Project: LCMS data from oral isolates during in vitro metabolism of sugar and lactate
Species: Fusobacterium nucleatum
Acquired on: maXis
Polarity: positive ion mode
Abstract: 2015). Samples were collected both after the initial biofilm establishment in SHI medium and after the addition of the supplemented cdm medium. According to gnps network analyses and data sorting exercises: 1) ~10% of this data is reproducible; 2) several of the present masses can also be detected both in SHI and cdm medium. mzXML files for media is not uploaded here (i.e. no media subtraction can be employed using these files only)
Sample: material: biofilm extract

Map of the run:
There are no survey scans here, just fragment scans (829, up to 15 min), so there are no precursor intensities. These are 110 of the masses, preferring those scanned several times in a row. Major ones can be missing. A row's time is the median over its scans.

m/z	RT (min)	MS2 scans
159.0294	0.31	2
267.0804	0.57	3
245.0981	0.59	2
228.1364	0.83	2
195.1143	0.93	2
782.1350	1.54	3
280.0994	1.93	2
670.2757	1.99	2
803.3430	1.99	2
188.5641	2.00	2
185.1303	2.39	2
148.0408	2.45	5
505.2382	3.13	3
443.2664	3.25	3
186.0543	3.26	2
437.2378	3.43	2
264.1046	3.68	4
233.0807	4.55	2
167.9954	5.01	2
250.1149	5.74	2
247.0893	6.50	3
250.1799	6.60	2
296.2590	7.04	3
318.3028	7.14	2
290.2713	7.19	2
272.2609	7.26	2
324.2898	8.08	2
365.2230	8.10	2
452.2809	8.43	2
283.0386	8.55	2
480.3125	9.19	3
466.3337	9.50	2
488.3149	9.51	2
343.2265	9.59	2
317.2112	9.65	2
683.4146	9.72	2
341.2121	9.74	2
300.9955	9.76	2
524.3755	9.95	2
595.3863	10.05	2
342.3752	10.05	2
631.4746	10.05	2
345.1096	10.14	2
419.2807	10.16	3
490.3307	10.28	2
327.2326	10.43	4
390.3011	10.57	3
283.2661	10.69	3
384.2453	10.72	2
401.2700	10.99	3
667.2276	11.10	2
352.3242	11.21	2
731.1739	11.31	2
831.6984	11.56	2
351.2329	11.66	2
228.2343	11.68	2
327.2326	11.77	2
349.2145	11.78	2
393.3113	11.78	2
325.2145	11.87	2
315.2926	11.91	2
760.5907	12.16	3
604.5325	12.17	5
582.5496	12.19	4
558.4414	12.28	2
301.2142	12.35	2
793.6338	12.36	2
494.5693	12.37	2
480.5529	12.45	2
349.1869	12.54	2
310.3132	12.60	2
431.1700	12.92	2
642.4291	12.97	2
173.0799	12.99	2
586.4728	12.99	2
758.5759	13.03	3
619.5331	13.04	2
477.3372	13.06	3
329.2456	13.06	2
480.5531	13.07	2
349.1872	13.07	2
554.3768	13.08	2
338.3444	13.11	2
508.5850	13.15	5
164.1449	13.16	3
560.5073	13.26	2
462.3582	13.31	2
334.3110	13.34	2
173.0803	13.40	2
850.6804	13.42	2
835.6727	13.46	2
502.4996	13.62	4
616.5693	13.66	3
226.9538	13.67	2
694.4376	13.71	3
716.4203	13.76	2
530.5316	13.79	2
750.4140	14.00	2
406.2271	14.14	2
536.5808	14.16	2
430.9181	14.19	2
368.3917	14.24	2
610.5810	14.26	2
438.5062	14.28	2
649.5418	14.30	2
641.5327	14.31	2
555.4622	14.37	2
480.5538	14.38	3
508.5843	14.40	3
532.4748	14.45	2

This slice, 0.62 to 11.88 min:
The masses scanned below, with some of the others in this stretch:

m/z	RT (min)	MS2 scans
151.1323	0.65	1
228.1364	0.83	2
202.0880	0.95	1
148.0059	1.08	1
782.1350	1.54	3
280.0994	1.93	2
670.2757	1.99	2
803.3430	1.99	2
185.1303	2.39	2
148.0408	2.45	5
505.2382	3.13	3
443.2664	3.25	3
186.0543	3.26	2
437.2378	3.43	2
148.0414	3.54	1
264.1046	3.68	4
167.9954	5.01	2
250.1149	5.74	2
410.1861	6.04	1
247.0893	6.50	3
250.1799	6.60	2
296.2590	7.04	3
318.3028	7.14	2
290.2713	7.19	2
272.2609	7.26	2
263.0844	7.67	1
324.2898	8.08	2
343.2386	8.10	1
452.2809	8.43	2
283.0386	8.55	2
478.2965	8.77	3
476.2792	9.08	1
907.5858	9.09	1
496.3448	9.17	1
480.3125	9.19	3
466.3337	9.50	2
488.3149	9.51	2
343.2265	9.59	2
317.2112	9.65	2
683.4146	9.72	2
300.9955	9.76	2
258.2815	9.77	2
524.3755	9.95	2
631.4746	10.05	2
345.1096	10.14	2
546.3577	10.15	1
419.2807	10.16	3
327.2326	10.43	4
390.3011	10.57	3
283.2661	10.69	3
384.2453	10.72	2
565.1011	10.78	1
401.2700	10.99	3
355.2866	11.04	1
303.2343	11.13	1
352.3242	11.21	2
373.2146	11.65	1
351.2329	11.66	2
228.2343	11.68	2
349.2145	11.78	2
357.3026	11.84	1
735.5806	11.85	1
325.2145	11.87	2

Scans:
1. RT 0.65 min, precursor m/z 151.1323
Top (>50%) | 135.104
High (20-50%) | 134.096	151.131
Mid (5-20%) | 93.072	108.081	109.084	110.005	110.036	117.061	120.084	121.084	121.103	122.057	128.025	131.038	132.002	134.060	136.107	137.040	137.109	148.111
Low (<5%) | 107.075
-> Low-mass fragments fit 121.084 C5H13O3+.

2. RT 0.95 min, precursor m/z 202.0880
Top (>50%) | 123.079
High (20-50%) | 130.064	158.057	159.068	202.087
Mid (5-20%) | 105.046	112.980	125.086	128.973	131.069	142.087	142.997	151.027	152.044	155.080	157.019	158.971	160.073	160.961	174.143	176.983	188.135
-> Tentative formulas, best first: C12H12NO2+ 0.66.

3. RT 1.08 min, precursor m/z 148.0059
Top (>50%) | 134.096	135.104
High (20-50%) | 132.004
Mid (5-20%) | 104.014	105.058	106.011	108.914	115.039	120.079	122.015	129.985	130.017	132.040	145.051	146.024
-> Best ion formula, uncertain: C2H7NNaO3S+. Some main peaks are unassigned, so the spectrum may be mixed.

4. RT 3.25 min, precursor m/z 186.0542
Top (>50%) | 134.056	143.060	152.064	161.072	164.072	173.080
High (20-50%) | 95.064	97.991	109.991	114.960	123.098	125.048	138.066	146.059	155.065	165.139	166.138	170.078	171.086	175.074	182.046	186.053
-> Neutral losses: H2S to 152.064.

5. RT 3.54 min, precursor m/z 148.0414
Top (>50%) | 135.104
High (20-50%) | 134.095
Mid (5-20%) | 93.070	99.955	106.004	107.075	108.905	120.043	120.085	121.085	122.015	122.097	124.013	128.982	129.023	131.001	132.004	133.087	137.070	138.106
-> Not annotated.

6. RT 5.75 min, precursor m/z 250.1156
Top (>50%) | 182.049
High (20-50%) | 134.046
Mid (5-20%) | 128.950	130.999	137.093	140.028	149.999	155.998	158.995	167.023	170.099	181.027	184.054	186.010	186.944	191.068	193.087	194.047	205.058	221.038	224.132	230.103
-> Ion C11H16N5S+, likely [M+H]+ of C11H15N5S; structure open. This scan alone may not settle the call. (p = 0.82).
Ranked candidates for C11H15N5S [M+H]+: N-(3-methylbut-2-enyl)-2-methylsulfanyl-7H-purin-6-amine, CSc1nc(NCC=C(C)C)c2[nH]cnc2n1 (28%) | other (72%)
Fragment ions: m/z 134.046 C5H4N5+ | m/z 140.028 C5H6N3S+ | m/z 182.049 C6H8N5S+ (loss of C5H8) | m/z 194.047 C7H8N5S+ (loss of C4H8)

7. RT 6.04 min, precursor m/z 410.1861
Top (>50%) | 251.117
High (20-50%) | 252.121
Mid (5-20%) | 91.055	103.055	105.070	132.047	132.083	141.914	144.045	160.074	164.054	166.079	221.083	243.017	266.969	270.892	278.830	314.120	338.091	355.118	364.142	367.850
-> Tentative formulas, best first: C17H32NO8S+ 0.12.

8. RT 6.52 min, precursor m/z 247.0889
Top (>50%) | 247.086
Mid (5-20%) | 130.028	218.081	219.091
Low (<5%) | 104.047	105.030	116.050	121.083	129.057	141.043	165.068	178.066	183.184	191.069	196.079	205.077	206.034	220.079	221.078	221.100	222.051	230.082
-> Best ion formula, uncertain: C16H11N2O+. This scan alone may not settle the call. (p = 0.76).
Fragment ions: m/z 116.050 C8H6N+ | m/z 141.043 C9H5N2+ | m/z 165.068 C13H9+ (loss of C3H2N2O) | m/z 178.066 C13H8N+ (loss of C3H3NO) | m/z 205.077 C14H9N2+ (loss of C2H2O) | m/z 219.091 C15H11N2+ (loss of CO) | m/z 247.086 precursor

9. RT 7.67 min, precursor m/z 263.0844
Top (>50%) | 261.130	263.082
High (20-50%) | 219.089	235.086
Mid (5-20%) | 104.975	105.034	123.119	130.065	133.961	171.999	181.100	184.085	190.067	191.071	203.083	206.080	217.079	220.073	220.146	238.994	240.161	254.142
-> Neutral losses: CO to 235.086, CH2O2 to 217.079.

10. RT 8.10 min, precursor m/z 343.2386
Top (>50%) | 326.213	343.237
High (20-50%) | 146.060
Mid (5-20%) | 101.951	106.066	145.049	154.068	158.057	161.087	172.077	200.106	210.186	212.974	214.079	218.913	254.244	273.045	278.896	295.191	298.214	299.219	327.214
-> Neutral losses: NH3 to 326.213, CH3NO to 298.214. Tentative formulas, best first: C21H31N2O2+ 0.81. The first would be C21H30N2O2 as [M+H]+. Assuming C21H31N2O2+: assigned ions: 326.213 C21H28NO2+, 298.214 C20H28NO+, 210.186 C13H24NO+, 200.106 C13H14NO+, 172.077 C11H10NO+, 146.060 C9H8NO+, 106.066 C7H8N+.

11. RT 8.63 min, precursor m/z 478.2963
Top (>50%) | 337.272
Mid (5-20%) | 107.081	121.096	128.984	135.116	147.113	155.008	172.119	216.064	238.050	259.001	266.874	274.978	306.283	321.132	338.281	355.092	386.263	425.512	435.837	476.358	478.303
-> lysophosphatidylethanolamine; LPE 18:2; C23H44NO7P; [M+H]+.
Fragment ions: m/z 135.116 C10H15+ | m/z 337.272 C21H37O3+ | m/z 338.281 C17H41NO3P+ | m/z 386.263 C17H41NO6P+ (loss of C6H4O)

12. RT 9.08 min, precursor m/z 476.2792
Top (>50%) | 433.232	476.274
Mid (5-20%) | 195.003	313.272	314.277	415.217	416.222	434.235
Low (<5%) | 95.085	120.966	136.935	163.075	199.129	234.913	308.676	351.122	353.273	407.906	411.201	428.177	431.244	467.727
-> Tentatively the lipid LPE 16:0 (C21H44NO7P, [M+Na]+). (p = 0.65).
Fragment ions: m/z 95.085 C7H11+ | m/z 163.075 C10H11O2+ | m/z 199.129 C9H20NaO3+ | m/z 313.272 C19H37O3+ | m/z 415.217 C19H37NaO6P+ (loss of C2H7NO) | m/z 433.232 C19H39NaO7P+ (loss of C2H5N) | m/z 476.274 precursor

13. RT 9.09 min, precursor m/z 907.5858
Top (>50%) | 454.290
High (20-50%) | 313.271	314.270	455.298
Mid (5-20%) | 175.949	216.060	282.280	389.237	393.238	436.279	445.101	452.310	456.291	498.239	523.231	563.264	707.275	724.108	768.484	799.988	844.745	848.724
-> Appears at about the same time as scan 12, and the two masses fit one molecule, C21H44NO7P, as [M+Na]+ there and [2M+H]+ here. Tentatively the lipid LPE 16:0 (C21H44NO7P, [2M+H]+). Another ion of the same compound would help confirm this. (p = 0.52).
Fragment ions: m/z 216.060 C5H15NO6P+ | m/z 282.280 C18H36NO+ | m/z 313.271 C19H37O3+ | m/z 314.270 C18H36NO3+ | m/z 768.484 C34H76NO13P2+

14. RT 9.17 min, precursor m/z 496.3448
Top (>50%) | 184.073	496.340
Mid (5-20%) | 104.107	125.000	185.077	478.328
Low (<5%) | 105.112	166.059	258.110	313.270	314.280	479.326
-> Ion formula C24H51NO7P+; adduct and structure open. (p = 0.99). Likely class: Glycerophospholipids.
Fragment ions: m/z 104.107 C5H14NO+ | m/z 125.000 C2H6O4P+ | m/z 184.073 C5H15NO4P+ | m/z 313.270 C19H37O3+ | m/z 478.328 C24H49NO6P+ (loss of H2O) | m/z 496.340 precursor

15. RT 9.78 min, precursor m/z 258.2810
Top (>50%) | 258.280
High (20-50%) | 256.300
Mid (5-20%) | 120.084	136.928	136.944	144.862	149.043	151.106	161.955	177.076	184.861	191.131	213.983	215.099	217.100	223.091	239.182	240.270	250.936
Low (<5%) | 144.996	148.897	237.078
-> Neutral losses: H2O to 240.270.

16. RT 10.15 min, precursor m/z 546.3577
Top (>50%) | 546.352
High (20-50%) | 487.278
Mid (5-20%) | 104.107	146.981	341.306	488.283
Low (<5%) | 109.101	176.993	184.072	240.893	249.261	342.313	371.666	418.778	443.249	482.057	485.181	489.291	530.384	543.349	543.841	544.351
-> Tentative: LPC 18:0 (C26H54NO7P, [M+Na]+). The spectrum gives chain length, not branching or attachment site. (lysophosphatidylcholine).
Fragment ions: m/z 104.107 C5H14NO+ | m/z 109.101 C8H13+ | m/z 146.981 C2H5NaO4P+ | m/z 341.306 C21H41O3+ | m/z 443.249 C21H41NaO6P+ | m/z 487.278 C23H45NaO7P+ (loss of C3H9N) | m/z 546.352 precursor

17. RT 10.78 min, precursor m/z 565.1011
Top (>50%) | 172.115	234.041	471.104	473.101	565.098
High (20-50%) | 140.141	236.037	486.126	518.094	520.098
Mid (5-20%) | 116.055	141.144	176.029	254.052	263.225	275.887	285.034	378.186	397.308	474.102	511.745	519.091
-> Neutral losses: CH2O2 to 519.091. Low-mass fragments fit 140.141 C9H18N+.

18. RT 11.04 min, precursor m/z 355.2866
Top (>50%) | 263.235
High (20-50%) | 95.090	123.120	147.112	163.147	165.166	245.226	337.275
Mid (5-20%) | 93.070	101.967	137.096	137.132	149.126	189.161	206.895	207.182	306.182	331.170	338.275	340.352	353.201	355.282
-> Likely the lipid MG 18:2 (C21H38O4, [M+H]+). Some main peaks are unassigned, so the spectrum may be mixed.

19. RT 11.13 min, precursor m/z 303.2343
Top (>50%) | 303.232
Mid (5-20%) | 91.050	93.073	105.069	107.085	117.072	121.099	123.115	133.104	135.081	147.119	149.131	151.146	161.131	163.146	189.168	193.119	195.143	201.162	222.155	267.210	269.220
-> Ion formula C20H31O2+; adduct and structure open. (p = 0.99).
Fragment ions: m/z 105.069 C8H9+ | m/z 107.085 C8H11+ | m/z 117.072 C9H9+ | m/z 121.099 C9H13+ | m/z 123.115 C9H15+ | m/z 135.081 C9H11O+ | m/z 149.131 C11H17+ | m/z 161.131 C12H17+ | m/z 163.146 C12H19+ | m/z 201.162 C15H21+ | m/z 267.210 C20H27+ (loss of 2 H2O) | m/z 303.232 precursor

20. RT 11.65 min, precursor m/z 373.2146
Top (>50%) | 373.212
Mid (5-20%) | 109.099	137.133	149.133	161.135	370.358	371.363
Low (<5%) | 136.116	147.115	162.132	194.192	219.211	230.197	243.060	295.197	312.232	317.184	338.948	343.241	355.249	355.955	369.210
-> Low-mass fragments fit 149.133 C11H17+, 137.133 C10H17+.

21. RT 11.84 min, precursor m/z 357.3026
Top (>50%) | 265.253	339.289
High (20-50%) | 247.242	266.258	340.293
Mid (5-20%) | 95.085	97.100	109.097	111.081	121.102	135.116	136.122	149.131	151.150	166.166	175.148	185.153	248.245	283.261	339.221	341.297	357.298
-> Level 3: C21H40O4 | [M+H]+ | MG 18:1 or isomer. Class: monoacylglycerol.
Fragment ions: m/z 95.085 C7H11+ | m/z 97.100 C7H13+ | m/z 111.081 C7H11O+ | m/z 121.102 C9H13+ | m/z 135.116 C10H15+ | m/z 149.131 C11H17+ | m/z 247.242 C18H31+ | m/z 265.253 C18H33O+ (loss of C3H8O3) | m/z 283.261 C18H35O2+ (loss of C3H6O2) | m/z 339.289 C21H39O3+ (loss of H2O) | m/z 357.298 precursor

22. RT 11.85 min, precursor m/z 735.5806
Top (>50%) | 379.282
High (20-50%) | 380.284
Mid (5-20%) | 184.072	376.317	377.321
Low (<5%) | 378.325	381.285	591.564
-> Appears at about the same time as scan 21, and the two masses fit one molecule, C21H40O4, as [M+H]+ there and [2M+Na]+ here. The ion is then C42H80NaO8+.

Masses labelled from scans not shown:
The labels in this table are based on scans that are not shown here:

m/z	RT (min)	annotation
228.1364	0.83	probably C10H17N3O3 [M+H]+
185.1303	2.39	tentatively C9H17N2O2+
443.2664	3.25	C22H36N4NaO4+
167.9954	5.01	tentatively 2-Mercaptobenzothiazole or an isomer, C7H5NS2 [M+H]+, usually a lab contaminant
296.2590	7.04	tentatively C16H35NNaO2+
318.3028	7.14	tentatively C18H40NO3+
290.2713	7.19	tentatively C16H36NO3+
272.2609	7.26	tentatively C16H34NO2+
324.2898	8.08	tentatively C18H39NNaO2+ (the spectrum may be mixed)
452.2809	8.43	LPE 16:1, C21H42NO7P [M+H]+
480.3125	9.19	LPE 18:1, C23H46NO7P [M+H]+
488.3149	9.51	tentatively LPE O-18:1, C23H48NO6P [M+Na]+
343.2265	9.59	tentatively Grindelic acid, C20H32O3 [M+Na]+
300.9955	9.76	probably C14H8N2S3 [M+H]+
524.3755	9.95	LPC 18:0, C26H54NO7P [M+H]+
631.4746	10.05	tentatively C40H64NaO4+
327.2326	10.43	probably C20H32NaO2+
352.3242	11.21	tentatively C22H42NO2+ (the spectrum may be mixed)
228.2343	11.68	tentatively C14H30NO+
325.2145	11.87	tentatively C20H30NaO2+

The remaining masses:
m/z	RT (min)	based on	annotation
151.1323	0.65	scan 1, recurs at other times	no label (perhaps background, or a peak's tail)
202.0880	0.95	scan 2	no label
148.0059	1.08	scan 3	tentatively C2H7NNaO3S+ (the spectrum may be mixed)
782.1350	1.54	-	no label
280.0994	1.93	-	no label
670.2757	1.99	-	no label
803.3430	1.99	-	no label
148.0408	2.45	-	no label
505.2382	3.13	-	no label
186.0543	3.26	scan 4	no label
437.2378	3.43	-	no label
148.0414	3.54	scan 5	no label
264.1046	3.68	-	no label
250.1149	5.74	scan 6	probably C11H15N5S [M+H]+
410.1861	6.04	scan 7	no label
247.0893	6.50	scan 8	tentatively C16H11N2O+
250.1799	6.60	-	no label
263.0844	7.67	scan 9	no label
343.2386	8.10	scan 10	no label
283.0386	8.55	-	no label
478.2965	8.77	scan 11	LPE 18:2, C23H44NO7P [M+H]+
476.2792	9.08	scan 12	tentatively LPE 16:0, C21H44NO7P [M+Na]+
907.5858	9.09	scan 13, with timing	probably [2M+H]+ of the molecule that gives 476.2792 (tentatively LPE 16:0)
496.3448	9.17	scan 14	C24H51NO7P+
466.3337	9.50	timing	probably [M+H]+ of the molecule that gives 488.3149 (tentatively LPE O-18:1)
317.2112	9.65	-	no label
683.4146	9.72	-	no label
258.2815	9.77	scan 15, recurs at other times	no label (perhaps background, or a peak's tail)
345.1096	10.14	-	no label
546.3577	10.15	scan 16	tentatively LPC 18:0 or an isomer, C26H54NO7P [M+Na]+
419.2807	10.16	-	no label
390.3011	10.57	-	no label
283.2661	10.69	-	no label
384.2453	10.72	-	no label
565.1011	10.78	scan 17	no label
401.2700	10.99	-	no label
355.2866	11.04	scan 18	likely MG 18:2, C21H38O4 [M+H]+ (the spectrum may be mixed)
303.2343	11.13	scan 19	C20H31O2+
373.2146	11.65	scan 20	no label
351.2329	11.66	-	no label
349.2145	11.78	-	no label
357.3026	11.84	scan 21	tentatively MG 18:1 or an isomer, C21H40O4 [M+H]+
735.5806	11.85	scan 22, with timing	probably [2M+Na]+ of the molecule that gives 357.3026 (tentatively MG 18:1 or an isomer)

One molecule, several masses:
- At 9.08 min, 2 masses probably come from one molecule, tentatively LPE 16:0 (C21H44NO7P): 476.2792 [M+Na]+ and 907.5858 [2M+H]+.
- At 9.51 min, 2 masses probably come from one molecule, tentatively LPE O-18:1 (C23H48NO6P): 488.3149 [M+Na]+ and 466.3337 [M+H]+.
- At 11.84 min, 2 masses probably come from one molecule, tentatively MG 18:1 or an isomer (C21H40O4): 357.3026 [M+H]+ and 735.5806 [2M+Na]+.